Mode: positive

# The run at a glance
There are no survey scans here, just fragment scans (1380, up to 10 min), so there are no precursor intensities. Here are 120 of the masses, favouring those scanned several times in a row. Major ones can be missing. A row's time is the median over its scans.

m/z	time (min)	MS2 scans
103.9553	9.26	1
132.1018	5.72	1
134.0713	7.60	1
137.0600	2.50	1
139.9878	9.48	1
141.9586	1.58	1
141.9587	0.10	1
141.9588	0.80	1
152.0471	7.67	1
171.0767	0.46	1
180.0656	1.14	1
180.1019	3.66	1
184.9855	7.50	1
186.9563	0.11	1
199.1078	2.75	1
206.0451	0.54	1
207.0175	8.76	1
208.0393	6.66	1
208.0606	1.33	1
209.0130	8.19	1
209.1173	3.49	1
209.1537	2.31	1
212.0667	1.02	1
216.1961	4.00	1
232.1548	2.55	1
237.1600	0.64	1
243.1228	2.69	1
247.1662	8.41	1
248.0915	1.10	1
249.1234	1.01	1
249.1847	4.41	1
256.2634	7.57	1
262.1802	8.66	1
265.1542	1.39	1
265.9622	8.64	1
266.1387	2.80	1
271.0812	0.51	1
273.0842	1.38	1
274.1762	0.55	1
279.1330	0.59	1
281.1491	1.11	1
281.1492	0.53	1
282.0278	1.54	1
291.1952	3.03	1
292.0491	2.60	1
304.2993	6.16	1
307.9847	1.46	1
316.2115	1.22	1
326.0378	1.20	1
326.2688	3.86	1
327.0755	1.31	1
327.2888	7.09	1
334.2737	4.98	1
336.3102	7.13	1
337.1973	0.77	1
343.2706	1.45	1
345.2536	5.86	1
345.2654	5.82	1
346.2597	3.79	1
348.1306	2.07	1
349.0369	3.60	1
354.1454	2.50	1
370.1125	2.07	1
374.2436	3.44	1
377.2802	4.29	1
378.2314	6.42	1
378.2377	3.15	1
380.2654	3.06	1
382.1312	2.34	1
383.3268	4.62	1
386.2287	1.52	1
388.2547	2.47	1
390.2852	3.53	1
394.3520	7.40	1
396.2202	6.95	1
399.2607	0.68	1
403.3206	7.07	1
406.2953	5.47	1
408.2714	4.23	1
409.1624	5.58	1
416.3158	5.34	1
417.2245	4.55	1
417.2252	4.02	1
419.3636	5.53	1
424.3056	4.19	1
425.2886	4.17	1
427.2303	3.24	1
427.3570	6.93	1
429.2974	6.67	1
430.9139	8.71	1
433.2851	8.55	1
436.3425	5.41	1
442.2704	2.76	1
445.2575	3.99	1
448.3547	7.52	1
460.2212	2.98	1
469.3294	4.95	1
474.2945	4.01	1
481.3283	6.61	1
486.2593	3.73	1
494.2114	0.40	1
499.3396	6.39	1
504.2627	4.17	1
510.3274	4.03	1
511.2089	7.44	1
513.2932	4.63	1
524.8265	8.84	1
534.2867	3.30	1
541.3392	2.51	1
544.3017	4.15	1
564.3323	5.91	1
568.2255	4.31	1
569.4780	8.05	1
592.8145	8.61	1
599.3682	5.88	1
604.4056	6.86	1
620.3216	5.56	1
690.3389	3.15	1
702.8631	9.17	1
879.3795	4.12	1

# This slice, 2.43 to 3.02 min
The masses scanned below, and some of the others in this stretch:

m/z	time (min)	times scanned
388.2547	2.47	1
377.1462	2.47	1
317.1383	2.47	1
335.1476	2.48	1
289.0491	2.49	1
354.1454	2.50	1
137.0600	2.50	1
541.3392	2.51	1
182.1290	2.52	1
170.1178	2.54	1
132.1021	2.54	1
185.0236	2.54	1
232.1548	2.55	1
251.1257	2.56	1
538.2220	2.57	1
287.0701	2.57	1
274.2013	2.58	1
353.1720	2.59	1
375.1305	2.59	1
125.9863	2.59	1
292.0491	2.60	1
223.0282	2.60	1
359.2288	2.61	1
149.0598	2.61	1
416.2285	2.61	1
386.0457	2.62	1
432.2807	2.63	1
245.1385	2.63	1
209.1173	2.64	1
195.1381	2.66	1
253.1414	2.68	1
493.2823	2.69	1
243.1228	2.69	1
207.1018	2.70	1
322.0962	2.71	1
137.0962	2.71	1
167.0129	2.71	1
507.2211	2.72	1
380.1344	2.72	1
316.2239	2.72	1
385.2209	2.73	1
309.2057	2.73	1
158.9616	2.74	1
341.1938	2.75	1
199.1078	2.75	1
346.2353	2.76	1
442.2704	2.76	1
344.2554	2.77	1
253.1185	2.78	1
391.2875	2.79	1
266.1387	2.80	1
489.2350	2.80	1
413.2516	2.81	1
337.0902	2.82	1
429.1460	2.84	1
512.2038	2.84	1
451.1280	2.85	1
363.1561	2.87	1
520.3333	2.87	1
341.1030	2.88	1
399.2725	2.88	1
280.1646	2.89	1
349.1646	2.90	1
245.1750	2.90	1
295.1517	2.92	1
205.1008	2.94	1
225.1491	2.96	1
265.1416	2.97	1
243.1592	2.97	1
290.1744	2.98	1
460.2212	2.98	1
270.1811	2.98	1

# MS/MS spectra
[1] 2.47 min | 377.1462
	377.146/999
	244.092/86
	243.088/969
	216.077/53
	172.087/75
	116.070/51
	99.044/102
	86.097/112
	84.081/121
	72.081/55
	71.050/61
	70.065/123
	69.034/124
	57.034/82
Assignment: C17H20N4O6, [M+H]+: Riboflavin or an isomer (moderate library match). Cc1cc2nc3c(O)nc(=O)nc-3n(CC(O)C(O)C(O)CO)c2cc1C. (Organoheterocyclic compounds > Pteridines and derivatives).
Assigned peaks: 57.034 C3H5O+; 69.034 C4H5O+; 71.050 C4H7O+; 99.044 C5H7O2+; 172.087 C10H10N3+; 216.077 C11H10N3O2+; 377.146 precursor

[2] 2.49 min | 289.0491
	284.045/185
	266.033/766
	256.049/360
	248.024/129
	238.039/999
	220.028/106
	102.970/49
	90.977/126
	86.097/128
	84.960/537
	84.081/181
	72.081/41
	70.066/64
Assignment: Low-mass fragments fit 86.097 C5H12N+, 84.081 C5H10N+, 70.066 C4H8N+. Often a marker: 84.081 (lysine or pipecolate immonium); isomers are possible.

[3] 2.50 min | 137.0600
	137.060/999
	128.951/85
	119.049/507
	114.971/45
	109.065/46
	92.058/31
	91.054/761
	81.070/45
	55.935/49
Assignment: [M+H]+ of Phenylacetic acid (C8H8O2); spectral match. O=C(O)Cc1ccccc1. Class: Benzenoids > Benzene and substituted derivatives.
Assigned peaks: 81.070 C6H9+ (loss of C2O2); 91.054 C7H7+ benzyl/tropylium; 109.065 C7H9O+ (loss of CO); 119.049 C8H7O+ (loss of H2O); 137.060 precursor

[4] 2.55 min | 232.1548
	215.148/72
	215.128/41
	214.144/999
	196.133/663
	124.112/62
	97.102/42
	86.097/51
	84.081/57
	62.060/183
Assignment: Composition C11H22NO4+; not identified further. Likely class: Hydroxy acids and derivatives.
Assigned peaks: 62.060 C2H8NO+; 84.081 C5H10N+; 86.097 C5H12N+; 97.102 C7H13+; 124.112 C8H14N+; 196.133 C11H18NO2+ (loss of 2 H2O); 214.144 C11H20NO3+ (loss of H2O); 215.128 C11H19O4+ (loss of NH3)

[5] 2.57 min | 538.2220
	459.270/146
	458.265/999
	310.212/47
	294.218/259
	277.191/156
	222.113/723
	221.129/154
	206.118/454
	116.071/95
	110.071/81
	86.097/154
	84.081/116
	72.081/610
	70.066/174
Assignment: C25H36N3O8S+; most likely C25H35N3O8S as [M+H]+. No structure assigned.
Assigned peaks: 70.066 C4H8N+; 72.081 C4H10N+; 84.081 C5H10N+; 86.097 C5H12N+; 110.071 C5H8N3+; 116.071 C5H10NO2+; 206.118 C12H16NO2+; 221.129 C12H17N2O2+; 222.113 C12H16NO3+; 277.191 C16H25N2O2+; 294.218 C16H28N3O2+; 310.212 C16H28N3O3+; 458.265 C25H36N3O5+ (loss of SO3)

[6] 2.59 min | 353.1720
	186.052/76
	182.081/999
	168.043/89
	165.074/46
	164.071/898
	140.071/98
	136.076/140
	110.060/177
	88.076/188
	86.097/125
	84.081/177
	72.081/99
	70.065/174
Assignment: Tentative formulas, best first: C17H25N2O6+, score 0.09. Low-mass fragments fit 136.076 C8H10NO+, 110.060 C6H8NO+, 88.076 C4H10NO+, 86.097 C5H12N+, 84.081 C5H10N+, 72.081 C4H10N+, 70.065 C4H8N+. Often a marker: 84.081 (lysine or pipecolate immonium), 70.065 (proline immonium); isomers are possible.

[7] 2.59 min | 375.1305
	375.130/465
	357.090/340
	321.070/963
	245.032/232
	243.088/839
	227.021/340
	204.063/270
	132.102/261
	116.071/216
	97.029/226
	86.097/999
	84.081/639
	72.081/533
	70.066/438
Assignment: C17H19N4O6+; most likely C17H18N4O6 as [M+H]+. No structure assigned. Likely class: Pteridines and derivatives. This scan alone may not settle the call.
Assigned peaks: 70.066 C4H8N+; 72.081 C4H10N+; 84.081 C5H10N+; 86.097 C5H12N+; 97.029 C5H5O2+; 116.071 C5H10NO2+; 243.088 C12H11N4O2+; 375.130 precursor

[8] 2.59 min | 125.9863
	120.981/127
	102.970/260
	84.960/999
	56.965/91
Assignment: Probably not a sample metabolite as such: calcium adduct ion, CaC3H4NO2+.

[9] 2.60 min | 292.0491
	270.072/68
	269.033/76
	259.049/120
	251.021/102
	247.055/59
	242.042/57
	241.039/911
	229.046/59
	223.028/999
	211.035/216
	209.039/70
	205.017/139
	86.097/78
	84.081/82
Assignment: Tentative formulas, best first: C10H14NO7S+, score 0.22. Low-mass fragments fit 86.097 C5H12N+, 84.081 C5H10N+.

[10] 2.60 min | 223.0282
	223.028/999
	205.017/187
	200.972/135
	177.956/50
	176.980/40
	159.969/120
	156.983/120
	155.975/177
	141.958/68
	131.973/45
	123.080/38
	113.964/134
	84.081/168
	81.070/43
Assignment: Losses from the precursor: H2O to 205.017. Low-mass fragments fit 81.070 C6H9+.

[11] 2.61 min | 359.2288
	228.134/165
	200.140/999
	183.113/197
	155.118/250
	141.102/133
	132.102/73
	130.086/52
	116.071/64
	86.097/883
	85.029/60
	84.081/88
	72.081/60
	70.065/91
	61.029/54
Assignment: Tentatively Asn-Leu-Ile, CCC(C)C(NC(=O)C(CC(C)C)NC(=O)C(N)CC(N)=O)C(=O)O or a related isomer (C16H30N4O5, [M+H]+). Likely class: Polypeptides.
Assigned peaks: 61.029 C2H5O2+; 70.065 C4H8N+; 72.081 C4H10N+; 84.081 C5H10N+; 85.029 C4H5O2+; 86.097 C5H12N+; 116.071 C5H10NO2+; 130.086 C6H12NO2+; 132.102 C6H14NO2+; 141.102 C7H13N2O+; 155.118 C8H15N2O+; 183.113 C9H15N2O2+; 200.140 C9H18N3O2+; 228.134 C10H18N3O3+

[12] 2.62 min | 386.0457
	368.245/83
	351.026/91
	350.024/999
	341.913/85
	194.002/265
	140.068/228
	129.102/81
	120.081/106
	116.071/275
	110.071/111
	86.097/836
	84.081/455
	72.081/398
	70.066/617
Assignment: Losses from the precursor: 2 H2O to 350.024. Low-mass fragments fit 120.081 C8H10N+, 116.071 C5H10NO2+, 110.071 C5H8N3+, 86.097 C5H12N+, 84.081 C5H10N+, 72.081 C4H10N+, 70.066 C4H8N+. Often a marker: 86.097 (leucine or isoleucine immonium), 84.081 (lysine or pipecolate immonium), 70.066 (proline immonium); isomers are possible.

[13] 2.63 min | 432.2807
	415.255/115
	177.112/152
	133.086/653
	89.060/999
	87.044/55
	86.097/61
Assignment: [M+NH4]+ of C18H38O10, probably Nonaethylene glycol, OCCOCCOCCOCCOCCOCCOCCOCCOCCO. Likely class: Organooxygen compounds.
Ranked candidates for C18H38O10 [M+NH4]+: Nonaethylene glycol, OCCOCCOCCOCCOCCOCCOCCOCCOCCO: 71%; none of these: 29%
Assigned peaks: 87.044 C4H7O2+; 89.060 C4H9O2+ (piece *CCOCCO); 133.086 C6H13O3+ (piece *CCOCCOCCO); 177.112 C8H17O4+ (piece *CCOCCOCCOCCO); 415.255 C18H39O10+ (loss of NH3)

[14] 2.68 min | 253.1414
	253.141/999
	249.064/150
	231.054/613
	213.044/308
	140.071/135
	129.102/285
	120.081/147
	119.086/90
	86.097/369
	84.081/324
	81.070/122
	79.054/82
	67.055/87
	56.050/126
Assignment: Low-mass fragments fit 129.102 C6H13N2O+, 120.081 C8H10N+, 86.097 C5H12N+, 84.081 C5H10N+, 81.070 C6H9+, 67.055 C5H7+, 56.050 C3H6N+. Often a marker: 120.081 (phenylalanine immonium), 86.097 (leucine or isoleucine immonium), 84.081 (lysine or pipecolate immonium); isomers are possible.

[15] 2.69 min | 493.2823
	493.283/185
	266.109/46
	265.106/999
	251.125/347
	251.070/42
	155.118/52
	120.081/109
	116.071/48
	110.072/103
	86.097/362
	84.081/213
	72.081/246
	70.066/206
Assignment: Best ion formula, uncertain: C28H37N4O4+. This scan alone may not settle the call.
Assigned peaks: 70.066 C4H8N+; 72.081 C4H10N+; 84.081 C5H10N+; 86.097 C5H12N+; 110.072 C5H8N3+; 116.071 C5H10NO2+; 120.081 C8H10N+; 155.118 C8H15N2O+; 251.070 C16H11O3+; 265.106 C12H15N3O4+•; 493.283 precursor

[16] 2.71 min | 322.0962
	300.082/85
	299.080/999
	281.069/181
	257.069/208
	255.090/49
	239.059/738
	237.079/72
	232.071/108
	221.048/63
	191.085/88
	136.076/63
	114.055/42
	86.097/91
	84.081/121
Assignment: Low-mass fragments fit 136.076 C8H10NO+, 86.097 C5H12N+, 84.081 C5H10N+.

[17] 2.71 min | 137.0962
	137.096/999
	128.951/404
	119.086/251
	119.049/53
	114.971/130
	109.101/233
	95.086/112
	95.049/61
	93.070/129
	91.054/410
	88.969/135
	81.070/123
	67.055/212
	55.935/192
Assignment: Composition C9H13O+; not identified further.
Assigned peaks: 67.055 C5H7+ (loss of C4H6O); 81.070 C6H9+ (loss of C3H4O); 91.054 C7H7+ (loss of C2H6O); 93.070 C7H9+ (loss of C2H4O); 95.049 C6H7O+ (loss of C3H6); 95.086 C7H11+ (loss of C2H2O); 109.101 C8H13+ (loss of CO); 119.086 C9H11+ (loss of H2O); 137.096 precursor

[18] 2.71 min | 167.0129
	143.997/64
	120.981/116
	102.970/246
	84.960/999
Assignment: Likely inorganic or metal-containing ion.

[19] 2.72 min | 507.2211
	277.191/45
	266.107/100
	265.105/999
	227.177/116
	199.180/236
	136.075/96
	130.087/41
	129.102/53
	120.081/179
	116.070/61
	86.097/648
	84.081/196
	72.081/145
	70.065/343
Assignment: Low-mass fragments fit 129.102 C6H13N2O+, 120.081 C8H10N+, 116.070 C5H10NO2+, 86.097 C5H12N+, 84.081 C5H10N+, 72.081 C4H10N+, 70.065 C4H8N+. Often a marker: 120.081 (phenylalanine immonium), 86.097 (leucine or isoleucine immonium), 84.081 (lysine or pipecolate immonium); isomers are possible.

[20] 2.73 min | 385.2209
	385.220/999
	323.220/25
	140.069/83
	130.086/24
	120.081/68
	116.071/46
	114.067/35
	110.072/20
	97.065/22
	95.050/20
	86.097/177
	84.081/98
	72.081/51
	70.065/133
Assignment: Low-mass fragments fit 130.086 C6H12NO2+, 120.081 C8H10N+, 116.071 C5H10NO2+, 95.050 C6H7O+, 86.097 C5H12N+, 84.081 C5H10N+, 72.081 C4H10N+, 70.065 C4H8N+. Often a marker: 120.081 (phenylalanine immonium), 86.097 (leucine or isoleucine immonium), 84.081 (lysine or pipecolate immonium); isomers are possible.

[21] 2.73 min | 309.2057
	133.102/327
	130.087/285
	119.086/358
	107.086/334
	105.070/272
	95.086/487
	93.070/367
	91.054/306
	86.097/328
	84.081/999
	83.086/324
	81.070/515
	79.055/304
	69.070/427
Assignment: Low-mass fragments fit 133.102 C10H13+, 130.087 C6H12NO2+, 119.086 C9H11+, 107.086 C8H11+, 105.070 C8H9+, 95.086 C7H11+, 93.070 C7H9+, 91.054 C7H7+, 86.097 C5H12N+, 84.081 C5H10N+, 83.086 C6H11+, 81.070 C6H9+, 79.055 C6H7+, 69.070 C5H9+. Often a marker: 91.054 (benzyl or tropylium), 86.097 (leucine or isoleucine immonium), 84.081 (lysine or pipecolate immonium); isomers are possible.

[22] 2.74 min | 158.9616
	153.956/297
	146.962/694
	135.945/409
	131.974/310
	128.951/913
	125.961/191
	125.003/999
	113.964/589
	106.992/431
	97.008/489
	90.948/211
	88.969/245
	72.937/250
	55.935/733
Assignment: Likely salt cluster ion.

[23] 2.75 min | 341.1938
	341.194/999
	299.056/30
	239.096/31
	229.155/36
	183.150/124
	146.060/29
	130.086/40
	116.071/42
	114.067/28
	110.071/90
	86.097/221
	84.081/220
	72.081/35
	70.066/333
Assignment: Low-mass fragments fit 116.071 C5H10NO2+, 110.071 C5H8N3+, 86.097 C5H12N+, 84.081 C5H10N+, 72.081 C4H10N+, 70.066 C4H8N+. Often a marker: 110.071 (histidine immonium), 86.097 (leucine or isoleucine immonium), 84.081 (lysine or pipecolate immonium); isomers are possible.

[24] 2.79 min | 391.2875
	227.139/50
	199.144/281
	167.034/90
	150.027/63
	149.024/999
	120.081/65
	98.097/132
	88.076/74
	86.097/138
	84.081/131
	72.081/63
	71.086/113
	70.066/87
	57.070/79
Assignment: Low-mass fragments fit 120.081 C8H10N+, 98.097 C6H12N+, 88.076 C4H10NO+, 86.097 C5H12N+, 84.081 C5H10N+, 72.081 C4H10N+, 71.086 C5H11+, 70.066 C4H8N+, 57.070 C4H9+.

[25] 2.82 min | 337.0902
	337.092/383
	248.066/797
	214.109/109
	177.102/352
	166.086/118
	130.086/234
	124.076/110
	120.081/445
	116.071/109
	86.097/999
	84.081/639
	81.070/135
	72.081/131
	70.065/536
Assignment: Low-mass fragments fit 124.076 C7H10NO+, 120.081 C8H10N+, 116.071 C5H10NO2+, 86.097 C5H12N+, 84.081 C5H10N+, 81.070 C6H9+, 72.081 C4H10N+, 70.065 C4H8N+. Often a marker: 120.081 (phenylalanine immonium), 86.097 (leucine or isoleucine immonium), 84.081 (lysine or pipecolate immonium); isomers are possible.

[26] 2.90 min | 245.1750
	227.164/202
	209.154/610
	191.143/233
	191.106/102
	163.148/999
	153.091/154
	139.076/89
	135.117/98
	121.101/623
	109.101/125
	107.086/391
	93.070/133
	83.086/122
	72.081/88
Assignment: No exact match. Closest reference: 3-hydroxylauric acid, CCCCCCCCCC(O)CC(=O)O ([M+H]+ 217.1798), shifted by +27.9949 (+CO). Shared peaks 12, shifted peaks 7. Formula C13H24O4, [M+H]+. The scaffold is a hypothesis.
Assigned peaks: 83.086 C6H11+; 93.070 C7H9+; 107.086 C8H11+; 109.101 C8H13+; 121.101 C9H13+; 135.117 C10H15+; 163.148 C12H19+; 191.143 C13H19O+ (loss of 3 H2O); 209.154 C13H21O2+ (loss of 2 H2O); 227.164 C13H23O3+ (loss of H2O)

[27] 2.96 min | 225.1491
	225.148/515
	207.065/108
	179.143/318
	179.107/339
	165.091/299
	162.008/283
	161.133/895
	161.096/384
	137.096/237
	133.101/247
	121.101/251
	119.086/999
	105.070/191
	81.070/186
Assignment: Precursor ion composition C13H21O3+; no structure assigned.
Assigned peaks: 81.070 C6H9+; 105.070 C8H9+; 119.086 C9H11+; 121.101 C9H13+; 133.101 C10H13+ (loss of C3H8O3); 137.096 C9H13O+ (loss of C4H8O2); 161.096 C11H13O+; 161.133 C12H17+ (loss of CH2O2 + H2O); 165.091 C10H13O2+ (loss of C3H8O); 179.107 C11H15O2+ (loss of C2H6O); 179.143 C12H19O+ (loss of CH2O2); 225.148 precursor

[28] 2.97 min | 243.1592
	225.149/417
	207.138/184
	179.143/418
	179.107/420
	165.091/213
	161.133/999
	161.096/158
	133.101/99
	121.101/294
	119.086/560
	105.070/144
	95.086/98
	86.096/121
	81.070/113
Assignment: Level 4: C13H22O4 | [M+H]+.
Assigned peaks: 81.070 C6H9+; 95.086 C7H11+; 105.070 C8H9+; 119.086 C9H11+; 121.101 C9H13+; 133.101 C10H13+; 161.096 C11H13O+; 161.133 C12H17+; 165.091 C10H13O2+; 179.107 C11H15O2+; 179.143 C12H19O+ (loss of CH2O2 + H2O); 207.138 C13H19O2+ (loss of 2 H2O); 225.149 C13H21O3+ (loss of H2O)

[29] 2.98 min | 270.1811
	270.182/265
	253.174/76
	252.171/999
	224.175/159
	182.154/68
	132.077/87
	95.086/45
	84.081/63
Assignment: C13H24N3O3+; most likely C13H23N3O3 as [M+H]+. No structure assigned.
Assigned peaks: 84.081 C5H10N+; 95.086 C7H11+; 132.077 C4H10N3O2+; 182.154 C11H20NO+ (loss of C2H4N2O2); 224.175 C12H22N3O+ (loss of CH2O2); 252.171 C13H22N3O2+ (loss of H2O); 270.182 precursor

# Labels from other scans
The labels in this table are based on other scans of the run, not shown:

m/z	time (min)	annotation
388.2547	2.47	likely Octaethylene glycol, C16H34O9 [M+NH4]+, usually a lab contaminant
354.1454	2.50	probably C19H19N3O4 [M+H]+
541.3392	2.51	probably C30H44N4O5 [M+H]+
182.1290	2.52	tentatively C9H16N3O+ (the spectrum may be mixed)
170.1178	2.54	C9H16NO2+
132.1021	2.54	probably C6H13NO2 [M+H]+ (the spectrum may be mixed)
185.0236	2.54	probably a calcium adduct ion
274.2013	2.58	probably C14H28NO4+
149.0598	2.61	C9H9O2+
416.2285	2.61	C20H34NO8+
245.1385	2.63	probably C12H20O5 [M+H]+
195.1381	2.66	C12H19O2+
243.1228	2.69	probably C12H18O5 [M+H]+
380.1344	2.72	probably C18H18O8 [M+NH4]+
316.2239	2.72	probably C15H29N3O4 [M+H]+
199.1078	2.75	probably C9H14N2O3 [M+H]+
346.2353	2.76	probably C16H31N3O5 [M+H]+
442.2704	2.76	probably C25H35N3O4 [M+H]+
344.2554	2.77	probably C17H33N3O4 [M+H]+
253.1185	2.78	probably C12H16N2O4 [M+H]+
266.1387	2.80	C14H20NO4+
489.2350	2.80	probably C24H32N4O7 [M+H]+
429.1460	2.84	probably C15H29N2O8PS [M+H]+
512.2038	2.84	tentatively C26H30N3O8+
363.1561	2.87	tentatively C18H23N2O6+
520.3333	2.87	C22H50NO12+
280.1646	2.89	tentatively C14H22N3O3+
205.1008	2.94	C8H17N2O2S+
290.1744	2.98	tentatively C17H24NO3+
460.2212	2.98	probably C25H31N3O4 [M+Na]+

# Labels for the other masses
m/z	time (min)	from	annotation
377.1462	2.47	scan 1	tentatively Riboflavin or an isomer, C17H20N4O6 [M+H]+
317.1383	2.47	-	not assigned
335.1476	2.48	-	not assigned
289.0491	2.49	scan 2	not assigned
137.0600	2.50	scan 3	putatively Phenylacetic acid, C8H8O2 [M+H]+
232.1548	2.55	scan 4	C11H22NO4+
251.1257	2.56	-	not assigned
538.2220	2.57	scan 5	probably C25H35N3O8S [M+H]+
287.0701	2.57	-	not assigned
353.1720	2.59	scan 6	not assigned
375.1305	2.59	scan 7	probably C17H18N4O6 [M+H]+
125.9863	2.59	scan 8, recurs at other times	probably a calcium adduct ion (perhaps background, or a peak's tail)
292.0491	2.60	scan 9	not assigned
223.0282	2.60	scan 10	not assigned
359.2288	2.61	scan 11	tentatively Asn-Leu-Ile or an isomer, C16H30N4O5 [M+H]+
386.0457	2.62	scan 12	not assigned
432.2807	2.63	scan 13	likely Nonaethylene glycol, C18H38O10 [M+NH4]+, usually a lab contaminant
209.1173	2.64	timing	probably [M+H-2H2O]+ of the molecule that gives 245.1385 (C12H20O5)
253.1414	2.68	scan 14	not assigned
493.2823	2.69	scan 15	tentatively C28H37N4O4+
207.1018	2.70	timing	probably [M+H-2H2O]+ of the molecule that gives 243.1228 (C12H18O5)
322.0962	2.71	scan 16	not assigned
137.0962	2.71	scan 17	C9H13O+
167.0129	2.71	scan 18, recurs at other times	probably an inorganic or metal-containing ion (perhaps background, or a peak's tail)
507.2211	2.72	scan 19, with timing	probably [2M+Na]+ of the molecule that gives 243.1228 (C12H18O5)
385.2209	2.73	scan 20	not assigned
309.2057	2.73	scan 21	not assigned
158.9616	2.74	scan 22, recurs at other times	probably a salt cluster ion (perhaps background, or a peak's tail)
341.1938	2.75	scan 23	not assigned
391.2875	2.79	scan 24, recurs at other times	not assigned (perhaps background, or a peak's tail)
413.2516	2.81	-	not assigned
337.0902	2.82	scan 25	not assigned
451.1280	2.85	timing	probably [M+Na]+ of the molecule that gives 429.1460 (C15H29N2O8PS)
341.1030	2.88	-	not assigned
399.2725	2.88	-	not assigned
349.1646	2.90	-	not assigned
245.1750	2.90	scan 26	probably C13H24O4 [M+H]+
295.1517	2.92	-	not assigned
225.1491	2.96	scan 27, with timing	probably [M+H-H2O]+ of the molecule that gives 243.1592 (C13H22O4)
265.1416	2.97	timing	probably [M+Na]+ of the molecule that gives 243.1592 (C13H22O4)
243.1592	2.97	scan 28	probably C13H22O4 [M+H]+
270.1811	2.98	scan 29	probably C13H23N3O3 [M+H]+

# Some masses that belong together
- At 2.63 min, 2 masses probably come from one molecule, C12H20O5: 245.1385 [M+H]+ and 209.1173 [M+H-2H2O]+.
- At 2.69 min, 3 masses probably come from one molecule, C12H18O5: 243.1228 [M+H]+, 207.1018 [M+H-2H2O]+ and 507.2211 [2M+Na]+.
- At 2.84 min, 2 masses probably come from one molecule, C15H29N2O8PS: 429.1460 [M+H]+ and 451.1280 [M+Na]+.
- At 2.97 min, 3 masses probably come from one molecule, C13H22O4: 243.1592 [M+H]+, 265.1416 [M+Na]+ and 225.1491 [M+H-H2O]+.